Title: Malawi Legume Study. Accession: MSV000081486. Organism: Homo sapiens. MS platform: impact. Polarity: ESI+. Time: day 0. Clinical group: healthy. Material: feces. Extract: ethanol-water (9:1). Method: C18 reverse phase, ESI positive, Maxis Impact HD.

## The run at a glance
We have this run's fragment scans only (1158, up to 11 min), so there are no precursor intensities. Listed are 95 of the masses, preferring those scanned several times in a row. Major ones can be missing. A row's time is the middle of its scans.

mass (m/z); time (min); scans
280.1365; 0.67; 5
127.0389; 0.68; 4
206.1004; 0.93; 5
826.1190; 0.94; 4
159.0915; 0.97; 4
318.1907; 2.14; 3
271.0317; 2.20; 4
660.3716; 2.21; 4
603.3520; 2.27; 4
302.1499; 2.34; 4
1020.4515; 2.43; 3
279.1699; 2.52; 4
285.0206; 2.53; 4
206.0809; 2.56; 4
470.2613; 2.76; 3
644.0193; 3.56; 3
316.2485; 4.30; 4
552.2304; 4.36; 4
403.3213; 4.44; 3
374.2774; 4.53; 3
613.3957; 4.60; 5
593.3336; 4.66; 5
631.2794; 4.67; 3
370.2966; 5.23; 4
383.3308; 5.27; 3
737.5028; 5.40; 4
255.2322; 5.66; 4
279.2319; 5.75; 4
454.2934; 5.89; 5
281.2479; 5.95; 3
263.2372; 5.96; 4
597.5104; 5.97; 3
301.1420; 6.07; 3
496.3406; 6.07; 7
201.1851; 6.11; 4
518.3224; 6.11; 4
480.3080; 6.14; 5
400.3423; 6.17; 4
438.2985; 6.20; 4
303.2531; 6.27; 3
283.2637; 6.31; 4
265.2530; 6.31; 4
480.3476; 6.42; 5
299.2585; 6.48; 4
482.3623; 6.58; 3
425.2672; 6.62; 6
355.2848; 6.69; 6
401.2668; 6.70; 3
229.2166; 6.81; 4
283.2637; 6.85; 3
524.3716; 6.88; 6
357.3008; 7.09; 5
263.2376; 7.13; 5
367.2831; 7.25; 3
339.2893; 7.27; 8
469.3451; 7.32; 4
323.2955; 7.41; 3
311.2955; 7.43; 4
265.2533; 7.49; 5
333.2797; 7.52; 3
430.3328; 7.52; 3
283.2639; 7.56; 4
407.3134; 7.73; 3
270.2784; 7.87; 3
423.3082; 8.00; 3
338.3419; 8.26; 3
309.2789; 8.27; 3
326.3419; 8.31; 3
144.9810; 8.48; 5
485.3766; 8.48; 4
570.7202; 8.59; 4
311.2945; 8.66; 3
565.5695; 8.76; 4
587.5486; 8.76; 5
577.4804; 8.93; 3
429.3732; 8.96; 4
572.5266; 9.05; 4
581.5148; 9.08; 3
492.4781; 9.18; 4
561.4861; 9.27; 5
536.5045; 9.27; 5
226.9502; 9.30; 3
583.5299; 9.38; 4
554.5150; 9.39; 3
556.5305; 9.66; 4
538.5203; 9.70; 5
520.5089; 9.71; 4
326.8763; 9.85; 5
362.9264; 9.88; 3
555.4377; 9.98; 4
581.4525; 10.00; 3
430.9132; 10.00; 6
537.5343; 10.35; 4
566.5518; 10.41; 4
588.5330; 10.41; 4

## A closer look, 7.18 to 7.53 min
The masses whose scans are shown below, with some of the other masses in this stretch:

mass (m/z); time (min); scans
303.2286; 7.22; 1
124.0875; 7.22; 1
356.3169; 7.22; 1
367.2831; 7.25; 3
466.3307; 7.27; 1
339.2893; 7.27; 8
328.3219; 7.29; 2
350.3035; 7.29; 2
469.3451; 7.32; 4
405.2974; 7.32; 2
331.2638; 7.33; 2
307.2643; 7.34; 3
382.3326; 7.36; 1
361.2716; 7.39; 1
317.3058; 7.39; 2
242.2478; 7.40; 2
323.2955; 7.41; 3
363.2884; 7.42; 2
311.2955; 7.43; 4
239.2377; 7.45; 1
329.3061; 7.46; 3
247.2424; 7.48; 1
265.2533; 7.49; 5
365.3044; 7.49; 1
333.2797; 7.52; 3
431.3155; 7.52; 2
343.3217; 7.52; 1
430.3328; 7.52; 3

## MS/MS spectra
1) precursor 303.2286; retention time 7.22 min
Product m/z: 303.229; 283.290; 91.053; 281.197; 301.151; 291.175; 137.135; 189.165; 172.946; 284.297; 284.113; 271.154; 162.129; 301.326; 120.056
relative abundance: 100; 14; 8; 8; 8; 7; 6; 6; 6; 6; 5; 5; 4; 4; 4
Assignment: Tentative composition C18H32NaO2+. A better scan would help confirm this.

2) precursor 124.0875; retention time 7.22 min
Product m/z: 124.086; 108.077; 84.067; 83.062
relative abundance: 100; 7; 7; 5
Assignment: Tentative composition C6H10N3+.

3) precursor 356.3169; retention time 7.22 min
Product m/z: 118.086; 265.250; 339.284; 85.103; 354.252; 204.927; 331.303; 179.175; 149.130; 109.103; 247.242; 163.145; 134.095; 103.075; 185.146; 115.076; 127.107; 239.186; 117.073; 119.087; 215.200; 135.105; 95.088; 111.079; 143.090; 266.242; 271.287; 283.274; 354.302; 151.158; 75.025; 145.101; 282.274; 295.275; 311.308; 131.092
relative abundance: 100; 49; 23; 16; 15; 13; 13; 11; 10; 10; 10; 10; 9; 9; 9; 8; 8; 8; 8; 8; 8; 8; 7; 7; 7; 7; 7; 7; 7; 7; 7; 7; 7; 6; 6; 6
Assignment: [M+H]+ of C21H41NO3; a weak lead is N-Palmitoyl valine, CCCCCCCCCCCCCCCC(=O)NC(C(=O)O)C(C)C or something close to it. Much of the strong signal is not assigned to this ion.

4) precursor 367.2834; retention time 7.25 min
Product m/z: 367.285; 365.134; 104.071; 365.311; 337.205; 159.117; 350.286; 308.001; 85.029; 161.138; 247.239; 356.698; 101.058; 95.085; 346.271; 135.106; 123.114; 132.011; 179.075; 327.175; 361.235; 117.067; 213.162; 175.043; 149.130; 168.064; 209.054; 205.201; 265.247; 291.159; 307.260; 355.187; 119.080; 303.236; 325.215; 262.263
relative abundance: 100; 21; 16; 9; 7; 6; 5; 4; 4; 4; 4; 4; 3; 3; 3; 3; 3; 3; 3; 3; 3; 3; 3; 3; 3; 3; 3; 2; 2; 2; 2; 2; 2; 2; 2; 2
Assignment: Fragments with one fitting formula: 159.117 C12H15+, 104.071 C4H10NO2+, 95.085 C7H11+, 85.029 C4H5O2+. Formula: undetermined. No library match.

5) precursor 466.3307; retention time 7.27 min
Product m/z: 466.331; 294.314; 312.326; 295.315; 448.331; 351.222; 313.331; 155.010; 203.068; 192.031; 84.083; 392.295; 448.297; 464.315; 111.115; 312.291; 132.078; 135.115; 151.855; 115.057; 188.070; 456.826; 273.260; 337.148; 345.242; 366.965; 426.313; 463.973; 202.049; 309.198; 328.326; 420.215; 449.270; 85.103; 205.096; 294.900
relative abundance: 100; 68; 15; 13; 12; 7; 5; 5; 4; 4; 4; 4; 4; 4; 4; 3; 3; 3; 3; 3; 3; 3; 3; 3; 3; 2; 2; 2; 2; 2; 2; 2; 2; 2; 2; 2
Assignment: Tentatively the lipid LPE O-18:1 (C23H48NO6P, [M+H]+). (p = 0.66).
Peak formulas, by exact mass:
- 155.010: C3H8O5P+
- 203.068: C5H16O6P+
- 294.314: C20H40N+
- 312.326: C20H42NO+
- 466.331: C23H49NO6P+ (precursor)

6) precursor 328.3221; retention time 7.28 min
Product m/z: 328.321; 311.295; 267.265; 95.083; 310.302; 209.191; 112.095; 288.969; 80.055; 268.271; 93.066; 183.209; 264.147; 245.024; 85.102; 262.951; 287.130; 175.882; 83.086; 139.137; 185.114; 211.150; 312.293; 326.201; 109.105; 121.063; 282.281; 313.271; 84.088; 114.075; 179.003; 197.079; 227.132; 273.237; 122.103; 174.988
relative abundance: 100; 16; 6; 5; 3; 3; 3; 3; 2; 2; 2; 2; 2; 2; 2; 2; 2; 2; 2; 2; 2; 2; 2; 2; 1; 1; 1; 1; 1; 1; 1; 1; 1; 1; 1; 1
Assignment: Composition C20H42NO2+; not identified further.

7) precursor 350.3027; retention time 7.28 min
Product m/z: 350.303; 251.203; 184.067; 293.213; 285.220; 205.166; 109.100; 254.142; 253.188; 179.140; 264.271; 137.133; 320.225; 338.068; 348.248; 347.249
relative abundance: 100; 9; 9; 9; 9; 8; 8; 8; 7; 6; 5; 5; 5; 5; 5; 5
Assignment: Composition C20H41NNaO2+; not identified further. Another ion of the same compound would help confirm this.

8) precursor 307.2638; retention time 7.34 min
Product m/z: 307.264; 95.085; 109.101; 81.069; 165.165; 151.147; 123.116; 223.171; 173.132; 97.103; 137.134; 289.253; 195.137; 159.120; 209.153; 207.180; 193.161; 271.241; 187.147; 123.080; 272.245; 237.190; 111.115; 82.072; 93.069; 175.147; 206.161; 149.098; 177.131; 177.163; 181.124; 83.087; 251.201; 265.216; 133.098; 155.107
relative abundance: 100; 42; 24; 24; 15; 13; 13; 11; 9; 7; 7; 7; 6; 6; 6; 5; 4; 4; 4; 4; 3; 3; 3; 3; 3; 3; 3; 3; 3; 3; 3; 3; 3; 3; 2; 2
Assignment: Composition C20H35O2+; not identified further. A better scan would help confirm this. (p = 0.98).
Peak formulas, by exact mass:
- 81.069: C6H9+
- 93.069: C7H9+
- 95.085: C7H11+
- 109.101: C8H13+
- 123.080: C8H11O+
- 155.107: C9H15O2+
- 175.147: C13H19+
- 177.163: C13H21+
- 195.137: C12H19O2+
- 209.153: C13H21O2+ (loss of C7H14)
- 251.201: C16H27O2+ (loss of C4H8)
- 265.216: C17H29O2+ (loss of C3H6)
- 271.241: C20H31+ (loss of 2 H2O)
- 289.253: C20H33O+ (loss of H2O)
- 307.264: C20H35O2+ (precursor)

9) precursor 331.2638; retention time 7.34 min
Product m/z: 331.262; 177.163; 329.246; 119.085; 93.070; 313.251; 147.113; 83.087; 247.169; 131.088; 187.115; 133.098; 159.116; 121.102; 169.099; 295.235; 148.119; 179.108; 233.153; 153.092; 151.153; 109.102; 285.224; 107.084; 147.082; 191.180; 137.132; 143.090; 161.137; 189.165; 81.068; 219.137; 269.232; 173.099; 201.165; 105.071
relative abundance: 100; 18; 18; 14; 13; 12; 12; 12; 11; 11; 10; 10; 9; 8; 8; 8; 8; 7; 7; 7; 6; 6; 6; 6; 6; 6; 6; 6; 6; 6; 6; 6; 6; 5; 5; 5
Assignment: Composition C22H35O2+; not identified further.

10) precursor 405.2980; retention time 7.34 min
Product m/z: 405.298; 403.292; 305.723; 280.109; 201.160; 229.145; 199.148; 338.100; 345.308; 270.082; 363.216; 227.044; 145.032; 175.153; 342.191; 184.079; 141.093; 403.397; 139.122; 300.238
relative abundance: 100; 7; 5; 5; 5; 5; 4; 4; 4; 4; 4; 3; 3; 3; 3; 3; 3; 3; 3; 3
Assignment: Tentative composition C23H42NaO4+. Another ion of the same compound would help confirm this.

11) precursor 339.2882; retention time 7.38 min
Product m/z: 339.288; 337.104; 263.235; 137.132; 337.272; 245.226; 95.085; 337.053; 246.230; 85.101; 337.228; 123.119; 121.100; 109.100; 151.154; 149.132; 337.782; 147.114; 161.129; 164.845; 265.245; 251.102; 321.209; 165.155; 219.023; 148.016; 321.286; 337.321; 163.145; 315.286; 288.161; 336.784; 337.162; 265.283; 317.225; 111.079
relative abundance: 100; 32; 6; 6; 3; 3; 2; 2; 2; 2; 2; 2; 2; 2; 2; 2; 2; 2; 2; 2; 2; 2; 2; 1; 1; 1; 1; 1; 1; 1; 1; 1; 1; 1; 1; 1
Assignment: Comes out with scan 3, and together they fit one molecule, C21H41NO3, as [M+H]+ there and [M+H-NH3]+ here. That would make the ion C21H39O3+.

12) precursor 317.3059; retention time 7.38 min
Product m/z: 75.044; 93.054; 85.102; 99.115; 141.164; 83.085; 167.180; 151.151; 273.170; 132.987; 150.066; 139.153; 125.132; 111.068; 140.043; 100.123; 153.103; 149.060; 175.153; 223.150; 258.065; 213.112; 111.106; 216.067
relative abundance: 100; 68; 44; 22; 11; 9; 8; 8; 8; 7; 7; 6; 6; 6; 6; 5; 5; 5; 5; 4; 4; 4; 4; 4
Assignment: Likely formula C19H40O3 ([M+H]+, ion C19H41O3+). A better scan would help confirm this. (p = 0.76).
Peak formulas, by exact mass:
- 75.044: C3H7O2+
- 83.085: C6H11+
- 93.054: C3H9O3+
- 125.132: C9H17+
- 141.164: C10H21+
- 167.180: C12H23+

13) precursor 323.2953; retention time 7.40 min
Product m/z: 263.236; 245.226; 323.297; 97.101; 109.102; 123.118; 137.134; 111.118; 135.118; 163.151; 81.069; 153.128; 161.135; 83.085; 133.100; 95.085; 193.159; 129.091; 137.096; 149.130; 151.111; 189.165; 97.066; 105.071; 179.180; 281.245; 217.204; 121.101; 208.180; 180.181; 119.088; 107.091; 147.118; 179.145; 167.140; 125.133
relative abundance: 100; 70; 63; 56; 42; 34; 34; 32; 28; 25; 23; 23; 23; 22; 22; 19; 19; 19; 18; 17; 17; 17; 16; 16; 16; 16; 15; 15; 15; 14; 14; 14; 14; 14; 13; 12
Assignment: Tentative formulas, best first: C21H39O2+ 0.63. The first would be C21H38O2 as [M+H]+. If C21H39O2+: peaks explained: 263.236 C18H31O+, 245.226 C18H29+, 193.159 C13H21O+, 179.180 C13H23+, 151.111 C10H15O+, 137.096 C9H13O+, 129.091 C7H13O2+, 125.133 C9H17+, 121.101 C9H13+, 97.101 C7H13+, 95.085 C7H11+, 83.085 C6H11+, 81.069 C6H9+. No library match.

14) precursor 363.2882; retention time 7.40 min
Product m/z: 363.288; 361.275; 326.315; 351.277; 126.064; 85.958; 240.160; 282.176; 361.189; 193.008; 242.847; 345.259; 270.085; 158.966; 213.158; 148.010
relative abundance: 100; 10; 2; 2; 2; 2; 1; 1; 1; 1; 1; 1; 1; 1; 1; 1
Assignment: Composition C21H40NaO3+; not identified further. Another ion of the same compound would help confirm this.

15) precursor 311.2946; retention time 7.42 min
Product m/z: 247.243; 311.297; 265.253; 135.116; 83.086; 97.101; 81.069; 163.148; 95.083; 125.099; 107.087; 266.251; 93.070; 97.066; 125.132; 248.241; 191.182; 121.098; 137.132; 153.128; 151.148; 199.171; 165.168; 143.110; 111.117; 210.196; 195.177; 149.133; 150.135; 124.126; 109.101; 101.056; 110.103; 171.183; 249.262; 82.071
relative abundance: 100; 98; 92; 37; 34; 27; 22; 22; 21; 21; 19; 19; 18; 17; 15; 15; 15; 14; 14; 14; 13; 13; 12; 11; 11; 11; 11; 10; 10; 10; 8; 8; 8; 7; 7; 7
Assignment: Precursor loses C2H6O to 265.253. Fragments with one fitting formula: 153.128 C10H17O+, 151.148 C11H19+, 137.132 C10H17+, 125.132 C9H17+, 111.117 C8H15+, 109.101 C8H13+, 97.101 C7H13+, 93.070 C7H9+. Formula: undetermined. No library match.

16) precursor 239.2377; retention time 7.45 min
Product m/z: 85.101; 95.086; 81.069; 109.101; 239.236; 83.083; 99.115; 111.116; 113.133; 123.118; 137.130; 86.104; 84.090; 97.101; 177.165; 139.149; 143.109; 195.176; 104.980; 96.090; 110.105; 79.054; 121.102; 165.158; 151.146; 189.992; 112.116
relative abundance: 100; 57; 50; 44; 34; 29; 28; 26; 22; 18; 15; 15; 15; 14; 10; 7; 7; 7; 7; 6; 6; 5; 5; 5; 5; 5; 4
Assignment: Likely formula C16H32O2 ([M+H-H2O]+, ion C16H31O+). (p = 0.85). Class: Fatty Acyls. A better scan would help confirm this.
Candidates for C16H32O2 [M+H-H2O]+, with the chance of each:
- Palmitic acid, CCCCCCCCCCCCCCCC(=O)O 0.42
- 2,3-dimethyltetradecanoic acid, CCCCCCCCCCCC(C)C(C)C(=O)O 0.03
- other 0.55
Peak formulas, by exact mass:
- 79.054: C6H7+
- 85.101: C6H13+
- 95.086: C7H11+
- 97.101: C7H13+
- 109.101: C8H13+
- 111.116: C8H15+
- 113.133: C8H17+
- 121.102: C9H13+
- 239.236: C16H31O+ (precursor)

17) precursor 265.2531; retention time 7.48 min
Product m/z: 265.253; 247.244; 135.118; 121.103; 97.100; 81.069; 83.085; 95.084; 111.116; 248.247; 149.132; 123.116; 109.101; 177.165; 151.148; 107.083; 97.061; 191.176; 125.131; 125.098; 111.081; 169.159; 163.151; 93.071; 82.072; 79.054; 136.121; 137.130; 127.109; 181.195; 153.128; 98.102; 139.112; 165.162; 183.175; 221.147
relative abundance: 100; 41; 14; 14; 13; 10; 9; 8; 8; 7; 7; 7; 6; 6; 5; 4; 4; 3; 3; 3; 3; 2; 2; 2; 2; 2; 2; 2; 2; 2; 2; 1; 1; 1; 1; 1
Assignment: Composition C18H33O+; not identified further. A better scan would help confirm this.

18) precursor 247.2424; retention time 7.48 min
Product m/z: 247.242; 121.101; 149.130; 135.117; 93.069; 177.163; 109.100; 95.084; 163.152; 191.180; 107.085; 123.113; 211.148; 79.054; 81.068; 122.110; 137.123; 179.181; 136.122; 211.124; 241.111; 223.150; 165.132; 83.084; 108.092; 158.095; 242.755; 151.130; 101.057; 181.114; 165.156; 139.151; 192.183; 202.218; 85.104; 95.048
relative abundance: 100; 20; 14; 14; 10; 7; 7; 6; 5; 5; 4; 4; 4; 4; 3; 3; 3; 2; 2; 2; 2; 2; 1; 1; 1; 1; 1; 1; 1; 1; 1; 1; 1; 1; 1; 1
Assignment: Tentative composition C18H31+. A better scan would help confirm this. (p = 0.86).
Peak formulas, by exact mass:
- 79.054: C6H7+
- 83.084: C6H11+
- 93.069: C7H9+
- 107.085: C8H11+
- 109.100: C8H13+
- 121.101: C9H13+
- 135.117: C10H15+
- 177.163: C13H21+ (loss of C5H10)
- 247.242: C18H31+ (precursor)

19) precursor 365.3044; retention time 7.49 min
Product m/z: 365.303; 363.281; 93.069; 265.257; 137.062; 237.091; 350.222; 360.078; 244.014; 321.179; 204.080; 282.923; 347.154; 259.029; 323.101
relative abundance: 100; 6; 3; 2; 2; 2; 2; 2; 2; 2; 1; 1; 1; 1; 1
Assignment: Tentative composition C23H41O3+. A better scan would help confirm this.

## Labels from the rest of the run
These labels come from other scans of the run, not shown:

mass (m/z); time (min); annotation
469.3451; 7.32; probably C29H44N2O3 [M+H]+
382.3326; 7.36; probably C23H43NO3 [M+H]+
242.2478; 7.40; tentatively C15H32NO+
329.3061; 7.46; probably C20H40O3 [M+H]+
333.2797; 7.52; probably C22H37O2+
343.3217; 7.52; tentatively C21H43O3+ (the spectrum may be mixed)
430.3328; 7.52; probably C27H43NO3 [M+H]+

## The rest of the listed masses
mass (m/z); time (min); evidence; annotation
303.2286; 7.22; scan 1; tentatively C18H32NaO2+
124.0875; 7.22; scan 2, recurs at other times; tentatively C6H10N3+ (perhaps background, or a peak's tail)
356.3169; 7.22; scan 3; tentatively N-Palmitoyl valine or an isomer, C21H41NO3 [M+H]+ (the spectrum may be mixed)
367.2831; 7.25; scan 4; unlabelled
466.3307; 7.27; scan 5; tentatively LPE O-18:1, C23H48NO6P [M+H]+
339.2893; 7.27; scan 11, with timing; probably [M+H-NH3]+ of the molecule that gives 356.3169 (tentatively N-Palmitoyl valine or an isomer)
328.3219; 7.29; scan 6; probably C20H42NO2+
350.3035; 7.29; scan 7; probably C20H41NNaO2+
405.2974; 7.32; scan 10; tentatively C23H42NaO4+
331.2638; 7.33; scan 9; probably C22H35O2+
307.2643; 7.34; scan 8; probably C20H35O2+
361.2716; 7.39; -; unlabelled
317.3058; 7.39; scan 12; probably C19H40O3 [M+H]+
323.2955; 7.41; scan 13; unlabelled
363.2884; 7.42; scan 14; probably C21H40NaO3+
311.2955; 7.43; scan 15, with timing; probably [M+H-H2O]+ of the molecule that gives 329.3061 (C20H40O3)
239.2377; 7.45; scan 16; probably C16H32O2 [M+H-H2O]+
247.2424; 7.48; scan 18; tentatively C18H31+
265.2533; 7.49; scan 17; probably C18H33O+
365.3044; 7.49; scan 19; tentatively C23H41O3+
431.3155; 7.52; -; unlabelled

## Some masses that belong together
- At 7.22 min, 2 masses probably come from one molecule, tentatively N-Palmitoyl valine or an isomer (C21H41NO3): 356.3169 [M+H]+ and 339.2893 [M+H-NH3]+.
- At 7.46 min, 2 masses probably come from one molecule, C20H40O3: 329.3061 [M+H]+ and 311.2955 [M+H-H2O]+.